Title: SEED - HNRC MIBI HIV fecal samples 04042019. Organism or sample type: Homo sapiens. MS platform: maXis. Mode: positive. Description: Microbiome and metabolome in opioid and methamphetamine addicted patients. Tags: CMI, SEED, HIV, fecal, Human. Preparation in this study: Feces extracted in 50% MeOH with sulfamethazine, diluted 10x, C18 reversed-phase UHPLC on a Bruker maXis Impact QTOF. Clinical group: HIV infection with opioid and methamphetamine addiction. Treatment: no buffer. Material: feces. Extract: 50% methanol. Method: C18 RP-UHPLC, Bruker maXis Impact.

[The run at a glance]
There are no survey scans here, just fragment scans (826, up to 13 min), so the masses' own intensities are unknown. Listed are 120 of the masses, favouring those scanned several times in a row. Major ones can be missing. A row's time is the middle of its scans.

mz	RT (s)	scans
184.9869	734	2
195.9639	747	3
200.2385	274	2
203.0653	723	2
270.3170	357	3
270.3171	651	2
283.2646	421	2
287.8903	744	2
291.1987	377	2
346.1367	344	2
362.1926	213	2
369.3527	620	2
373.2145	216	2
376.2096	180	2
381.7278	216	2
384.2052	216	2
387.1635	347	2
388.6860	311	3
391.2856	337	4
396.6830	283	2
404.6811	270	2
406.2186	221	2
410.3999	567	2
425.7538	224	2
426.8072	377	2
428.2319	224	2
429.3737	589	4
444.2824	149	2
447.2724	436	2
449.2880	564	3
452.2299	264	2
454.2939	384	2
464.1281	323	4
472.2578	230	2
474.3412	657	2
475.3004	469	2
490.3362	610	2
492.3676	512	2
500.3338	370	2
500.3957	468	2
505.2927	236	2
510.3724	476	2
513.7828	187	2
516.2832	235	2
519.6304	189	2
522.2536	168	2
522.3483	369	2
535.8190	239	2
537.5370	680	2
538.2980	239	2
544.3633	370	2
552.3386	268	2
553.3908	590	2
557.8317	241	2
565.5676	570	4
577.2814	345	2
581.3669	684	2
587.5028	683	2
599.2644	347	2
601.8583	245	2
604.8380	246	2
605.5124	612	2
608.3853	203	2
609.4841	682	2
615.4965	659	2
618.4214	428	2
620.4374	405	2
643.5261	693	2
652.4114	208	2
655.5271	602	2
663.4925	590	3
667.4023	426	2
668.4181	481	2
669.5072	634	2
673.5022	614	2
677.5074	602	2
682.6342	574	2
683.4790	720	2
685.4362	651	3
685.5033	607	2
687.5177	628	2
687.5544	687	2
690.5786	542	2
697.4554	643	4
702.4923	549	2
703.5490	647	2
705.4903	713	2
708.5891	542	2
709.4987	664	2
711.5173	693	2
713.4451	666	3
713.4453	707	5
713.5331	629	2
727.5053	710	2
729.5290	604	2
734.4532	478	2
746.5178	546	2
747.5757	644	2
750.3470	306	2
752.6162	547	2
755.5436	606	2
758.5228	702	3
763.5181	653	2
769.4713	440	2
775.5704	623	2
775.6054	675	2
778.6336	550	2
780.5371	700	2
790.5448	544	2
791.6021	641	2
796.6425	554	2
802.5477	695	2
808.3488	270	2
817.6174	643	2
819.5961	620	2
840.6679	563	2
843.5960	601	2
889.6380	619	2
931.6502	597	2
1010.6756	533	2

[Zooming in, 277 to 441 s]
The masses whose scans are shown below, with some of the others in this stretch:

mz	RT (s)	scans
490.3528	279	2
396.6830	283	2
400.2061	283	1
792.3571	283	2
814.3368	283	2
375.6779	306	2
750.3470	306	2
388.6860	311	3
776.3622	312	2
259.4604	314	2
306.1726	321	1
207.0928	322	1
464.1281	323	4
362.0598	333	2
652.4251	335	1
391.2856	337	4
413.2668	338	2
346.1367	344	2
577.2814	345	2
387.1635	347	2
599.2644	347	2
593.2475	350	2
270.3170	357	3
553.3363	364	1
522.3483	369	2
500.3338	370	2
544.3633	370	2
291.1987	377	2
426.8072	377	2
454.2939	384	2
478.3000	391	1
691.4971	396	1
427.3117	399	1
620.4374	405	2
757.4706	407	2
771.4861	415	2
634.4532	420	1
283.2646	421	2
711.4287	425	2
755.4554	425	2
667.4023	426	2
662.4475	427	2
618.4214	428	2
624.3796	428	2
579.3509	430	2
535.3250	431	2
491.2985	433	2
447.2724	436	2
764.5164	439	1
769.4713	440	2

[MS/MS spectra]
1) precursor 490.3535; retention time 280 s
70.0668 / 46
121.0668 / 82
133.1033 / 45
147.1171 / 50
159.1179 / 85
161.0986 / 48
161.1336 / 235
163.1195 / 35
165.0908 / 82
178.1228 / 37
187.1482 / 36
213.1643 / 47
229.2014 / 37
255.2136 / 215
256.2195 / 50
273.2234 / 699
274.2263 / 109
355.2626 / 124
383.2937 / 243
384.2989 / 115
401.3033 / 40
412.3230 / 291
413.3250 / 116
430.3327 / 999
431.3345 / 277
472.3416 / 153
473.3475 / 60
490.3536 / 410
C29H48NO5+; most likely C29H47NO5 as [M+H]+. No structure assigned. Estimated probability 0.93. Likely class: Steroids and steroid derivatives.
Peak assignments:
70.0668 C4H8N+
121.0668 C8H9O+
147.1171 C11H15+
159.1179 C12H15+
161.1336 C12H17+
213.1643 C16H21+
255.2136 C19H27+
273.2234 C19H29O+
412.3230 C27H42NO2+ loss of C2H6O3
430.3327 C27H44NO3+ loss of C2H4O2
490.3536 C29H48NO5+ precursor
Possible structures for C29H47NO5 [M+H]+ (probability):
CC(=O)OC1CC(CO)CNC12OC1CC3C4CCC5CC(O)CCC5(C)C4CCC3(C)C1C2C (in silico) (0.15)
CC(=O)OC1CCC2(C)C(CCC3C2CCC2(C)C3CC3OC4(NCC(CO)CC4O)C(C)C32)C1 (in silico) (0.03)
not listed (0.82)

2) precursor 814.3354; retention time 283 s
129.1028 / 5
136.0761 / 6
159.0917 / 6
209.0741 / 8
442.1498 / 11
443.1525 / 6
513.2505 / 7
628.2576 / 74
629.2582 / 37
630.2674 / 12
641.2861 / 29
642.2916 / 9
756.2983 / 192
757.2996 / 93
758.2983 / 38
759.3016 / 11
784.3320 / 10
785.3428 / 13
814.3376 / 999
Tentatively CN(Cc1csc(C(C)(C)O)n1)C(=O)NC(CCN1CCOCC1)C(=O)NC(CCC(Cc1ccccc1)NC(=O)OCc1cncs1)Cc1ccccc1 (C40H53N7O6S2, [M+Na]+). Estimated probability 0.69.
Peak assignments:
756.2983 C37H47N7NaO5S2+ loss of C3H6O
784.3320 C39H51N7NaO5S2+ loss of CH2O
814.3376 C40H53N7NaO6S2+ precursor
Possible structures for C40H53N7O6S2 [M+Na]+ (probability):
CN(Cc1csc(C(C)(C)O)n1)C(=O)NC(CCN1CCOCC1)C(=O)NC(CCC(Cc1ccccc1)NC(=O)OCc1cncs1)Cc1ccccc1 (0.69)
not listed (0.31)

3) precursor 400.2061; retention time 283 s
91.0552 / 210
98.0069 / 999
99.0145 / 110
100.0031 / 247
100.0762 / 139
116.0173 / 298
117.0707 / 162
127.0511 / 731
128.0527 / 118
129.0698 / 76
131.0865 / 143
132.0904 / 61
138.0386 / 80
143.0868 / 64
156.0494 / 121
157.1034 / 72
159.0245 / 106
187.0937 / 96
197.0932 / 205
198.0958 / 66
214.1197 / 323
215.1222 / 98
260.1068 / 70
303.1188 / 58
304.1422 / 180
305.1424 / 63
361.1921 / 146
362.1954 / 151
Low-mass fragments fit 157.1034 C12H13+, 143.0868 C11H11+, 131.0865 C10H11+, 117.0707 C9H9+, 100.0031 C3H2NO3+, 91.0552 C7H7+.

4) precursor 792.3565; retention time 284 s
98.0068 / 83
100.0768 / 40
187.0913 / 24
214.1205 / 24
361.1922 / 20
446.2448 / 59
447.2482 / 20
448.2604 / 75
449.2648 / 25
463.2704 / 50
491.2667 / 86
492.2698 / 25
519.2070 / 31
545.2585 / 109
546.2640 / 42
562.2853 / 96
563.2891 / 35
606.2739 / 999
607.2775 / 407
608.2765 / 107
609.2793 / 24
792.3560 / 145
Appears at about the same time as scan 2, and together they fit one molecule, C40H53N7O6S2, as [M+Na]+ there and [M+H]+ here. Tentatively CN(Cc1csc(C(C)(C)O)n1)C(=O)NC(CCN1CCOCC1)C(=O)NC(CCC(Cc1ccccc1)NC(=O)OCc1cncs1)Cc1ccccc1 (C40H53N7O6S2, [M+H]+). Estimated probability 0.60. Likely class: Carboxylic acids and derivatives.
Peak assignments:
98.0068 C4H4NS+
792.3560 C40H54N7O6S2+ precursor
Possible structures for C40H53N7O6S2 [M+H]+ (probability):
CN(Cc1csc(C(C)(C)O)n1)C(=O)NC(CCN1CCOCC1)C(=O)NC(CCC(Cc1ccccc1)NC(=O)OCc1cncs1)Cc1ccccc1 (0.60)
CC(CO)c1nc(CN(C)C(=O)NC(CCN2CCOCC2)C(=O)NC(CCC(Cc2ccccc2)NC(=O)OCc2cncs2)Cc2ccccc2)cs1 (in silico) (0.04)
not listed (0.36)

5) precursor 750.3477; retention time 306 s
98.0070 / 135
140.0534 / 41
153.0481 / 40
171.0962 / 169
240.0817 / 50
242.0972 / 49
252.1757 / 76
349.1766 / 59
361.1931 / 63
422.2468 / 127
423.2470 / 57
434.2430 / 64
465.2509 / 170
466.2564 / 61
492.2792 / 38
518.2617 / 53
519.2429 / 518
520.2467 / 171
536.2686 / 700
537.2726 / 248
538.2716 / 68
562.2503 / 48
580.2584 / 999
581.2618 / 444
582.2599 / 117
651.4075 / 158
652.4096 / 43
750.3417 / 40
C38H52N7O5S2+; most likely C38H51N7O5S2 as [M+H]+. No structure assigned. Estimated probability 0.98. Likely class: Carboxylic acids and derivatives.
Peak assignments:
98.0070 C4H4NS+
140.0534 C7H10NS+
171.0962 C8H15N2S+
Possible structures for C38H51N7O5S2 [M+H]+ (probability):
CC(C)c1nc(CN(C)C(=O)NC(CCNCCO)C(=O)NC(CCC(Cc2ccccc2)NC(=O)OCc2cncs2)Cc2ccccc2)cs1 (0.47)
not listed (0.53)

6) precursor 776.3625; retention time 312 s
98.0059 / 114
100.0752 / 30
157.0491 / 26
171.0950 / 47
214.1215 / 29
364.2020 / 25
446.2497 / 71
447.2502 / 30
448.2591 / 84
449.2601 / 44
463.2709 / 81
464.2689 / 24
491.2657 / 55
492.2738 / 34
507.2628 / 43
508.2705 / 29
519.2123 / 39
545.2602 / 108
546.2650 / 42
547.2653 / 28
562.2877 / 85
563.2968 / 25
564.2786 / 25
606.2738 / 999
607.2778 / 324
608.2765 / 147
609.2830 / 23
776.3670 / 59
Cobicistat, CC(C)c1nc(CN(C)C(=O)NC(CCN2CCOCC2)C(=O)NC(CCC(Cc2ccccc2)NC(=O)OCc2cncs2)Cc2ccccc2)cs1; C40H53N7O5S2, [M+H]+. No standard was run. Estimated probability 0.93. Likely class: Carboxylic acids and derivatives.
Peak assignments:
98.0059 C4H4NS+
171.0950 C8H15N2S+
776.3670 C40H54N7O5S2+ precursor
Possible structures for C40H53N7O5S2 [M+H]+ (probability):
Cobicistat, CC(C)c1nc(CN(C)C(=O)NC(CCN2CCOCC2)C(=O)NC(CCC(Cc2ccccc2)NC(=O)OCc2cncs2)Cc2ccccc2)cs1 (0.93)
not listed (0.07)

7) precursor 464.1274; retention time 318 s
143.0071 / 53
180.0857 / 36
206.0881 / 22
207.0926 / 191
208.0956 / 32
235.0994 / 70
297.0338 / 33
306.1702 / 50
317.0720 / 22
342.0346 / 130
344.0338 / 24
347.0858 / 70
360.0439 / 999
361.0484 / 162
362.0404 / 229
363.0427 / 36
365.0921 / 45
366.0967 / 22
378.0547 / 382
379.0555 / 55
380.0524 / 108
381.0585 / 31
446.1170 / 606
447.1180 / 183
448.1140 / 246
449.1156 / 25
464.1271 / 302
C23H24ClFNO6+; most likely C23H23ClFNO6 as [M+H]+. No structure assigned. Estimated probability 0.95. Likely class: Quinolines and derivatives.
Peak assignments:
143.0071 C7H5ClF+
342.0346 C15H12ClFO6+•
360.0439 C18H12ClFNO4+
362.0404 C21H10ClFNO2+
378.0547 C18H14ClFNO5+ loss of C5H10O
380.0524 C21H12ClFNO3+
446.1170 C23H22ClFNO5+ loss of H2O
448.1140 C23H22ClFO6+•
464.1271 C23H24ClFNO6+ precursor
Possible structures for C23H23ClFNO6 [M+H]+ (probability):
COc1cc2c(cc1C(O)c1cccc(Cl)c1F)c(=O)c(C(=O)O)cn2C(CO)C(C)C (0.30)
COc1cc2c(cc1Cc1ccc(O)c(Cl)c1F)c(=O)c(C(=O)O)cn2C(CO)C(C)C (0.22)
COc1cc2c(cc1Cc1cccc(Cl)c1F)c(O)c(C(=O)O)c(=O)n2C(CO)C(C)C (0.04)
not listed (0.44)

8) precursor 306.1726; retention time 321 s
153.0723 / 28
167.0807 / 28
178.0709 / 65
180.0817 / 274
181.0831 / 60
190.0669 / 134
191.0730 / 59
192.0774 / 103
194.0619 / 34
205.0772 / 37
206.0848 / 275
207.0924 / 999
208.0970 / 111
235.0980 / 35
C18H20N5+; most likely C18H19N5 as [M+H]+. No structure assigned. Estimated probability 0.88. Likely class: Benzene and substituted derivatives.
Peak assignments:
180.0817 C13H10N+
190.0669 C14H8N+
206.0848 C14H10N2+•
207.0924 C14H11N2+ loss of C4H9N3

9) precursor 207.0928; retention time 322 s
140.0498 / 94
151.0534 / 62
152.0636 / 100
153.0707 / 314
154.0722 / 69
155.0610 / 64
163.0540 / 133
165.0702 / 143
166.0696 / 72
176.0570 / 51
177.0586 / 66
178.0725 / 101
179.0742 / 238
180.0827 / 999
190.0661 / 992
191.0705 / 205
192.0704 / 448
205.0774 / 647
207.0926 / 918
Composition C14H11N2+; not identified further. Estimated probability 1.00.
Peak assignments:
140.0498 C10H6N+ loss of C4H5N
153.0707 C12H9+ loss of C2H2N2
155.0610 C10H7N2+ loss of C4H4
165.0702 C13H9+ loss of CH2N2
179.0742 C13H9N+•
180.0827 C13H10N+ loss of HCN
190.0661 C14H8N+ loss of NH3
192.0704 C13H8N2+•
207.0926 C14H11N2+ precursor

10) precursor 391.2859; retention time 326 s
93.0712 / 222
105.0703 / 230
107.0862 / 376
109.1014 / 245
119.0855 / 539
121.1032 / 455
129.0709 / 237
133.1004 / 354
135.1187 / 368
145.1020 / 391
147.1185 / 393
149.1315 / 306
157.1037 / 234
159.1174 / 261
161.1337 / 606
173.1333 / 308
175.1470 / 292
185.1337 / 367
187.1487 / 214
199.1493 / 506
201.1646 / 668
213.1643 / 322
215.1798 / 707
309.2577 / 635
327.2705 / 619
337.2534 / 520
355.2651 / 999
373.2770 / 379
C24H38O4, seen as [M+H]+. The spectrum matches 12-Ketolithocholic acid, CC(CCC(=O)O)C1CCC2C3CCC4CC(O)CCC4(C)C3CC(=O)C12C (MSI level 2). Class: Lipids and lipid-like molecules > Steroids and steroid derivatives.
Peak assignments:
105.0703 C8H9+
107.0862 C8H11+
109.1014 C8H13+
119.0855 C9H11+
121.1032 C9H13+
135.1187 C10H15+
145.1020 C11H13+
147.1185 C11H15+
159.1174 C12H15+
161.1337 C12H17+
173.1333 C13H17+
185.1337 C14H17+
187.1487 C14H19+
199.1493 C15H19+
201.1646 C15H21+
213.1643 C16H21+
215.1798 C16H23+
309.2577 C23H33+
327.2705 C23H35O+ loss of CH2O2 + H2O
337.2534 C24H33O+ loss of 3 H2O
355.2651 C24H35O2+ loss of 2 H2O
373.2770 C24H37O3+ loss of H2O

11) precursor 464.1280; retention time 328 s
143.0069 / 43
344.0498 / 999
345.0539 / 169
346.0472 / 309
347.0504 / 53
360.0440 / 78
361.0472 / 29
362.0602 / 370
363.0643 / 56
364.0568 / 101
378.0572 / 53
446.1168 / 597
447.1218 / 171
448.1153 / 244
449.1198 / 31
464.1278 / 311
C23H24ClFNO6+; most likely C23H23ClFNO6 as [M+H]+. No structure assigned. Estimated probability 0.98. Likely class: Quinolines and derivatives.
Peak assignments:
143.0069 C7H5ClF+
346.0472 C21H10ClFNO+
360.0440 C18H12ClFNO4+
364.0568 C21H12ClFNO2+
378.0572 C18H14ClFNO5+ loss of C5H10O
446.1168 C23H22ClFNO5+ loss of H2O
464.1278 C23H24ClFNO6+ precursor
Possible structures for C23H23ClFNO6 [M+H]+ (probability):
COc1cc2c(cc1Cc1cccc(Cl)c1F)c(=O)c(C(=O)O)cn2C(CO)C(C)CO (in silico) (0.18)
COc1cc(Cc2cccc(Cl)c2F)c2c(c1)N(C(CO)C(C)C)C(=O)C(C(=O)O)C2=O (0.03)
not listed (0.79)

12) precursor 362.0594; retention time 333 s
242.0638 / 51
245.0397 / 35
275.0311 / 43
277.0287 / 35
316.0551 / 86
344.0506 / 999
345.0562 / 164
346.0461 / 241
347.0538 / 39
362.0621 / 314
Ion C16H13FN3O4S+; neutral C16H12FN3O4S, RDBE 12; structure open.
Peak assignments:
316.0551 C15H11FN3O2S+ loss of CH2O2
344.0506 C16H11FN3O3S+ loss of H2O
346.0461 C16H11FN2O4S+•
362.0621 C16H13FN3O4S+ precursor

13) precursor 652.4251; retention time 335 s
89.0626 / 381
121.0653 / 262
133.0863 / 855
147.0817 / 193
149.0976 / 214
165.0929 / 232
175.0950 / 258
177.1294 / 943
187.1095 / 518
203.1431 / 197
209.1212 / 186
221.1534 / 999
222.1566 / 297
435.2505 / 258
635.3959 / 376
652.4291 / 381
Composition C32H62NO12+; not identified further. Estimated probability 0.92.
Peak assignments:
121.0653 C8H9O+
133.0863 C6H13O3+
147.0817 C10H11O+
149.0976 C10H13O+
165.0929 C10H13O2+
177.1294 C12H17O+
203.1431 C14H19O+
209.1212 C15H15N+•
221.1534 C14H21O2+
652.4291 C32H62NO12+ precursor

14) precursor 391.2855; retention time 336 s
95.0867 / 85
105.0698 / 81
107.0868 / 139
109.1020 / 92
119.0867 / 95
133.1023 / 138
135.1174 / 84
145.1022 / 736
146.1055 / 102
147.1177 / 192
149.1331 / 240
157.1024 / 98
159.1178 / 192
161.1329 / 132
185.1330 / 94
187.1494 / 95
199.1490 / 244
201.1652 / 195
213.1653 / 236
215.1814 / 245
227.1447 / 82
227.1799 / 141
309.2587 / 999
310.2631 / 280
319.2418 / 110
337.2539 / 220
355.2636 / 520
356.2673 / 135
[M+H]+, C24H38O4, CC(CCC(=O)O)C1CCC2C3CCC4CC(O)CCC4(C)C3CC(=O)C12C, 12-Ketolithocholic acid [level 2]. (Lipids and lipid-like molecules > Steroids and steroid derivatives).
Peak assignments:
95.0867 C7H11+
105.0698 C8H9+
107.0868 C8H11+
109.1020 C8H13+
119.0867 C9H11+
133.1023 C10H13+
135.1174 C10H15+
145.1022 C11H13+
147.1177 C11H15+
149.1331 C11H17+
157.1024 C12H13+
159.1178 C12H15+
161.1329 C12H17+
185.1330 C14H17+
187.1494 C14H19+
199.1490 C15H19+
201.1652 C15H21+
213.1653 C16H21+
215.1814 C16H23+
227.1799 C17H23+
309.2587 C23H33+
319.2418 C24H31+
337.2539 C24H33O+ loss of 3 H2O
355.2636 C24H35O2+ loss of 2 H2O

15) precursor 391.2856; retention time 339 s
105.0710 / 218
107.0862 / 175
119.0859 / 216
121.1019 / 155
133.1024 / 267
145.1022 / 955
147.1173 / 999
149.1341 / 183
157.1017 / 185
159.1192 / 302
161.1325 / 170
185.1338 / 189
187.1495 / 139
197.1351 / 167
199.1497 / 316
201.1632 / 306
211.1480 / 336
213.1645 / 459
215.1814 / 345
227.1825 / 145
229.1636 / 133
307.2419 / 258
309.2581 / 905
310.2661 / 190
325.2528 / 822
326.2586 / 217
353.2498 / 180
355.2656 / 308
[M+H]+ of C24H38O4. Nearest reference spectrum 12-Ketolithocholic acid, CC(CCC(=O)O)C1CCC2C3CCC4CC(O)CCC4(C)C3CC(=O)C12C; the fit is partial, so an isomer is as likely. Belongs to Steroids and steroid derivatives.
Peak assignments:
145.1022 C11H13+
147.1173 C11H15+
149.1341 C11H17+
157.1017 C12H13+
161.1325 C12H17+
185.1338 C14H17+
187.1495 C14H19+
197.1351 C15H17+
199.1497 C15H19+
211.1480 C16H19+
213.1645 C16H21+
215.1814 C16H23+
227.1825 C17H23+
309.2581 C23H33+
310.2661 C23H34+•
355.2656 C24H35O2+ loss of 2 H2O

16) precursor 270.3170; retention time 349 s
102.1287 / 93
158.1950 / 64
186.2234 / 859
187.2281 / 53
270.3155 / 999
Composition C18H40N+; not identified further. Estimated probability 1.00. Likely class: Organonitrogen compounds.
Peak assignments:
102.1287 C6H16N+
186.2234 C12H28N+ loss of C6H12
270.3155 C18H40N+ precursor

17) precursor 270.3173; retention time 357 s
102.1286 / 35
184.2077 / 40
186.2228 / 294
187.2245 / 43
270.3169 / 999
Composition C18H40N+; not identified further. Estimated probability 1.00. Likely class: Organonitrogen compounds.
Peak assignments:
102.1286 C6H16N+
184.2077 C12H26N+ loss of C6H14
186.2228 C12H28N+ loss of C6H12
270.3169 C18H40N+ precursor

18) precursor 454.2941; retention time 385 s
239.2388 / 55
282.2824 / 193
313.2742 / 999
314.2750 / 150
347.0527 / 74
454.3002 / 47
Fragments are those of a lysophosphatidylethanolamine. Mass fits LPE 16:0, C21H44NO7P, as [M+H]+.
Peak assignments:
239.2388 C16H31O+
282.2824 C18H36NO+
313.2742 C19H37O3+
454.3002 C21H45NO7P+ precursor

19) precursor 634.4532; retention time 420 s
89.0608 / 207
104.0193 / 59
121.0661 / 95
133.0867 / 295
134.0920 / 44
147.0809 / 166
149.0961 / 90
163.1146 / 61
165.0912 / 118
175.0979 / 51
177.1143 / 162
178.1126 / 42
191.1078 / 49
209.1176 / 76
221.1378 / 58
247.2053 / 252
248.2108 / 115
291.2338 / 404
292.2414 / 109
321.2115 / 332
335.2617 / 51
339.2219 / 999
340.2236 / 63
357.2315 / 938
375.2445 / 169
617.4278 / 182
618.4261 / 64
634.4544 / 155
Composition C33H64NO10+; not identified further. Estimated probability 0.99.
Peak assignments:
89.0608 C4H9O2+
121.0661 C8H9O+
133.0867 C6H13O3+
147.0809 C10H11O+
149.0961 C10H13O+
165.0912 C10H13O2+
175.0979 C8H15O4+
177.1143 C8H17O4+
191.1078 C12H15O2+
209.1176 C12H17O3+
291.2338 C19H31O2+
292.2414 C19H32O2+•
321.2115 C22H27NO+•
335.2617 C21H35O3+
339.2219 C22H29NO2+•
357.2315 C19H33O6+
617.4278 C33H61O10+ loss of NH3
618.4261 C32H60NO10+ loss of CH4
634.4544 C33H64NO10+ precursor

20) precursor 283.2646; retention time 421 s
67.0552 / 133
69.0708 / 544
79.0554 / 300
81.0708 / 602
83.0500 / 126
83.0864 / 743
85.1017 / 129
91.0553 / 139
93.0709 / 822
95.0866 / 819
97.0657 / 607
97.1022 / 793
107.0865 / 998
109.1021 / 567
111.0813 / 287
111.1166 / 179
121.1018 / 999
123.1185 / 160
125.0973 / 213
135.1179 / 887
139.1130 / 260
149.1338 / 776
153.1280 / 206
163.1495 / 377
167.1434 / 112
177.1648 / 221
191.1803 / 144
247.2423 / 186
Composition C18H35O2+; not identified further. Estimated probability 1.00. Likely class: Fatty Acyls.
Peak assignments:
67.0552 C5H7+
69.0708 C5H9+
79.0554 C6H7+
81.0708 C6H9+
83.0500 C5H7O+
83.0864 C6H11+
85.1017 C6H13+
91.0553 C7H7+
93.0709 C7H9+
95.0866 C7H11+
97.0657 C6H9O+
97.1022 C7H13+
107.0865 C8H11+
109.1021 C8H13+
111.0813 C7H11O+
111.1166 C8H15+
121.1018 C9H13+
123.1185 C9H15+
125.0973 C8H13O+
135.1179 C10H15+
139.1130 C9H15O+
149.1338 C11H17+
153.1280 C10H17O+
167.1434 C11H19O+
247.2423 C18H31+ loss of 2 H2O

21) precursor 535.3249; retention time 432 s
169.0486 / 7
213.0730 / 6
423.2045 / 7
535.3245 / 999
Composition C28H48NaO8+; not identified further. Estimated probability 0.95.
Peak assignments:
169.0486 C6H10NaO4+
423.2045 C20H32NaO8+
535.3245 C28H48NaO8+ precursor

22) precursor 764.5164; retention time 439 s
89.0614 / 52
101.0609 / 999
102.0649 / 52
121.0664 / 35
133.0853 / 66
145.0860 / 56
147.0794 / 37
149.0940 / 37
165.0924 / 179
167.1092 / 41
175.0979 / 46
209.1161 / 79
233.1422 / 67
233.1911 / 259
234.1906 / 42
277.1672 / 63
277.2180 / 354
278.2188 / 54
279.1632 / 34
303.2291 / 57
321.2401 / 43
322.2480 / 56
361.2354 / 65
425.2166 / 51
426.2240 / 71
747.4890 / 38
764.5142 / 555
C39H74NO13+; most likely C39H70O13 as [M+NH4]+. No structure assigned. Estimated probability 0.97.
Peak assignments:
89.0614 C4H9O2+
101.0609 C5H9O2+
145.0860 C7H13O3+
165.0924 C10H13O2+
175.0979 C8H15O4+
233.1911 C16H25O+
277.1672 C13H25O6+
277.2180 C18H29O2+
764.5142 C39H74NO13+ precursor
Possible structures for C39H70O13 [M+NH4]+ (probability):
CCCCCCCCc1ccc(OCCOCCOCCOCCOCCOCCOCCOCCOCCOCCOCCOC(=O)CC)cc1 (in silico) (0.08)
CCCCCCCCc1ccc(OCCOCCOCCOCCOCCOCCOCCOCCOCCOCCOCCC(=O)OCC)cc1 (0.08)
CCC(=O)OCCOCCOCCOCCOCCOCCOCCOCCOCCOCCOCCOc1ccc(C(C)(C)CC(C)(C)C)cc1 (in silico) (0.05)
not listed (0.79)

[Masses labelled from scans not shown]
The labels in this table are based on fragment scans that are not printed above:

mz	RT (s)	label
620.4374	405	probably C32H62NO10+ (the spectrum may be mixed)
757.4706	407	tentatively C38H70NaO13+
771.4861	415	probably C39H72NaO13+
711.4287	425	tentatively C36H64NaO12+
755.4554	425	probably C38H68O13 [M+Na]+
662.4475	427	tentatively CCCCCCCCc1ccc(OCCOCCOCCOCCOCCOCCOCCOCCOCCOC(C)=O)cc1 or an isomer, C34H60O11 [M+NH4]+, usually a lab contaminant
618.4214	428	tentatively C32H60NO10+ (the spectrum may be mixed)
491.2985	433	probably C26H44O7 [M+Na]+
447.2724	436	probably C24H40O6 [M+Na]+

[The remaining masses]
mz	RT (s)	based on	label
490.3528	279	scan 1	probably C29H47NO5 [M+H]+
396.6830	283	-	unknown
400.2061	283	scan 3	unknown
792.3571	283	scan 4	tentatively CN(Cc1csc(C(C)(C)O)n1)C(=O)NC(CCN1CCOCC1)C(=O)NC(CCC(Cc1ccccc1)NC(=O)OCc1cncs1)Cc1ccccc1, C40H53N7O6S2 [M+H]+
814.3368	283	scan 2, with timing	probably [M+Na]+ of the molecule that gives 792.3571 (C40H53N7O6S2)
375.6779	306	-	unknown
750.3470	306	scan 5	probably C38H51N7O5S2 [M+H]+
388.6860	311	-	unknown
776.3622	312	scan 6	Cobicistat, C40H53N7O5S2 [M+H]+
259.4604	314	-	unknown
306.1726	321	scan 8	probably C18H19N5 [M+H]+
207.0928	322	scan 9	C14H11N2+
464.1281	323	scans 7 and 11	probably C23H23ClFNO6 [M+H]+
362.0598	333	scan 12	C16H13FN3O4S+
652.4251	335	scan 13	C32H62NO12+
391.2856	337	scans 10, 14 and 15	putatively 12-Ketolithocholic acid, C24H38O4 [M+H]+
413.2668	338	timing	probably [M+Na]+ of the molecule that gives 391.2856 (putatively 12-Ketolithocholic acid)
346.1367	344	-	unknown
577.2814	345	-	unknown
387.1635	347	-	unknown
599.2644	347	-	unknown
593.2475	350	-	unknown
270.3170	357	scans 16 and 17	C18H40N+
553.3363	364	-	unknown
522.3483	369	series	probably an ethoxylated polymer, in a series with steps of C2H4O
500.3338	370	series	probably an ethoxylated polymer, in a series with steps of C2H4O
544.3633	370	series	probably an ethoxylated polymer, in a series with steps of C2H4O
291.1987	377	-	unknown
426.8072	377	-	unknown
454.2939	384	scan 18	LPE 16:0, C21H44NO7P [M+H]+
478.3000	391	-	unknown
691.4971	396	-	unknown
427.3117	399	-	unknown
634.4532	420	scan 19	C33H64NO10+
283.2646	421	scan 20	C18H35O2+
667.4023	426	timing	probably [M+Na]+ of the molecule that gives 662.4475 (C34H60O11), usually a lab contaminant
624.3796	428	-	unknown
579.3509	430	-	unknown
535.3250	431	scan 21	C28H48NaO8+
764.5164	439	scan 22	probably C39H70O13 [M+NH4]+
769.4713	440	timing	probably [M+Na]+ of the molecule that gives 764.5164 (C39H70O13)

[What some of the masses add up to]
- At 283 s, 2 masses probably come from one molecule, tentatively CN(Cc1csc(C(C)(C)O)n1)C(=O)NC(CCN1CCOCC1)C(=O)NC(CCC(Cc1ccccc1)NC(=O)OCc1cncs1)Cc1ccccc1 (C40H53N7O6S2): 792.3571 [M+H]+ and 814.3368 [M+Na]+.
- At 337 s, 2 masses probably come from one molecule, putatively 12-Ketolithocholic acid (C24H38O4): 391.2856 [M+H]+ and 413.2668 [M+Na]+.
- At 427 s, 2 masses probably come from one molecule, tentatively CCCCCCCCc1ccc(OCCOCCOCCOCCOCCOCCOCCOCCOCCOC(C)=O)cc1 or an isomer (C34H60O11), usually a lab contaminant: 662.4475 [M+NH4]+ and 667.4023 [M+Na]+.
- At 439 s, 2 masses probably come from one molecule, C39H70O13: 764.5164 [M+NH4]+ and 769.4713 [M+Na]+.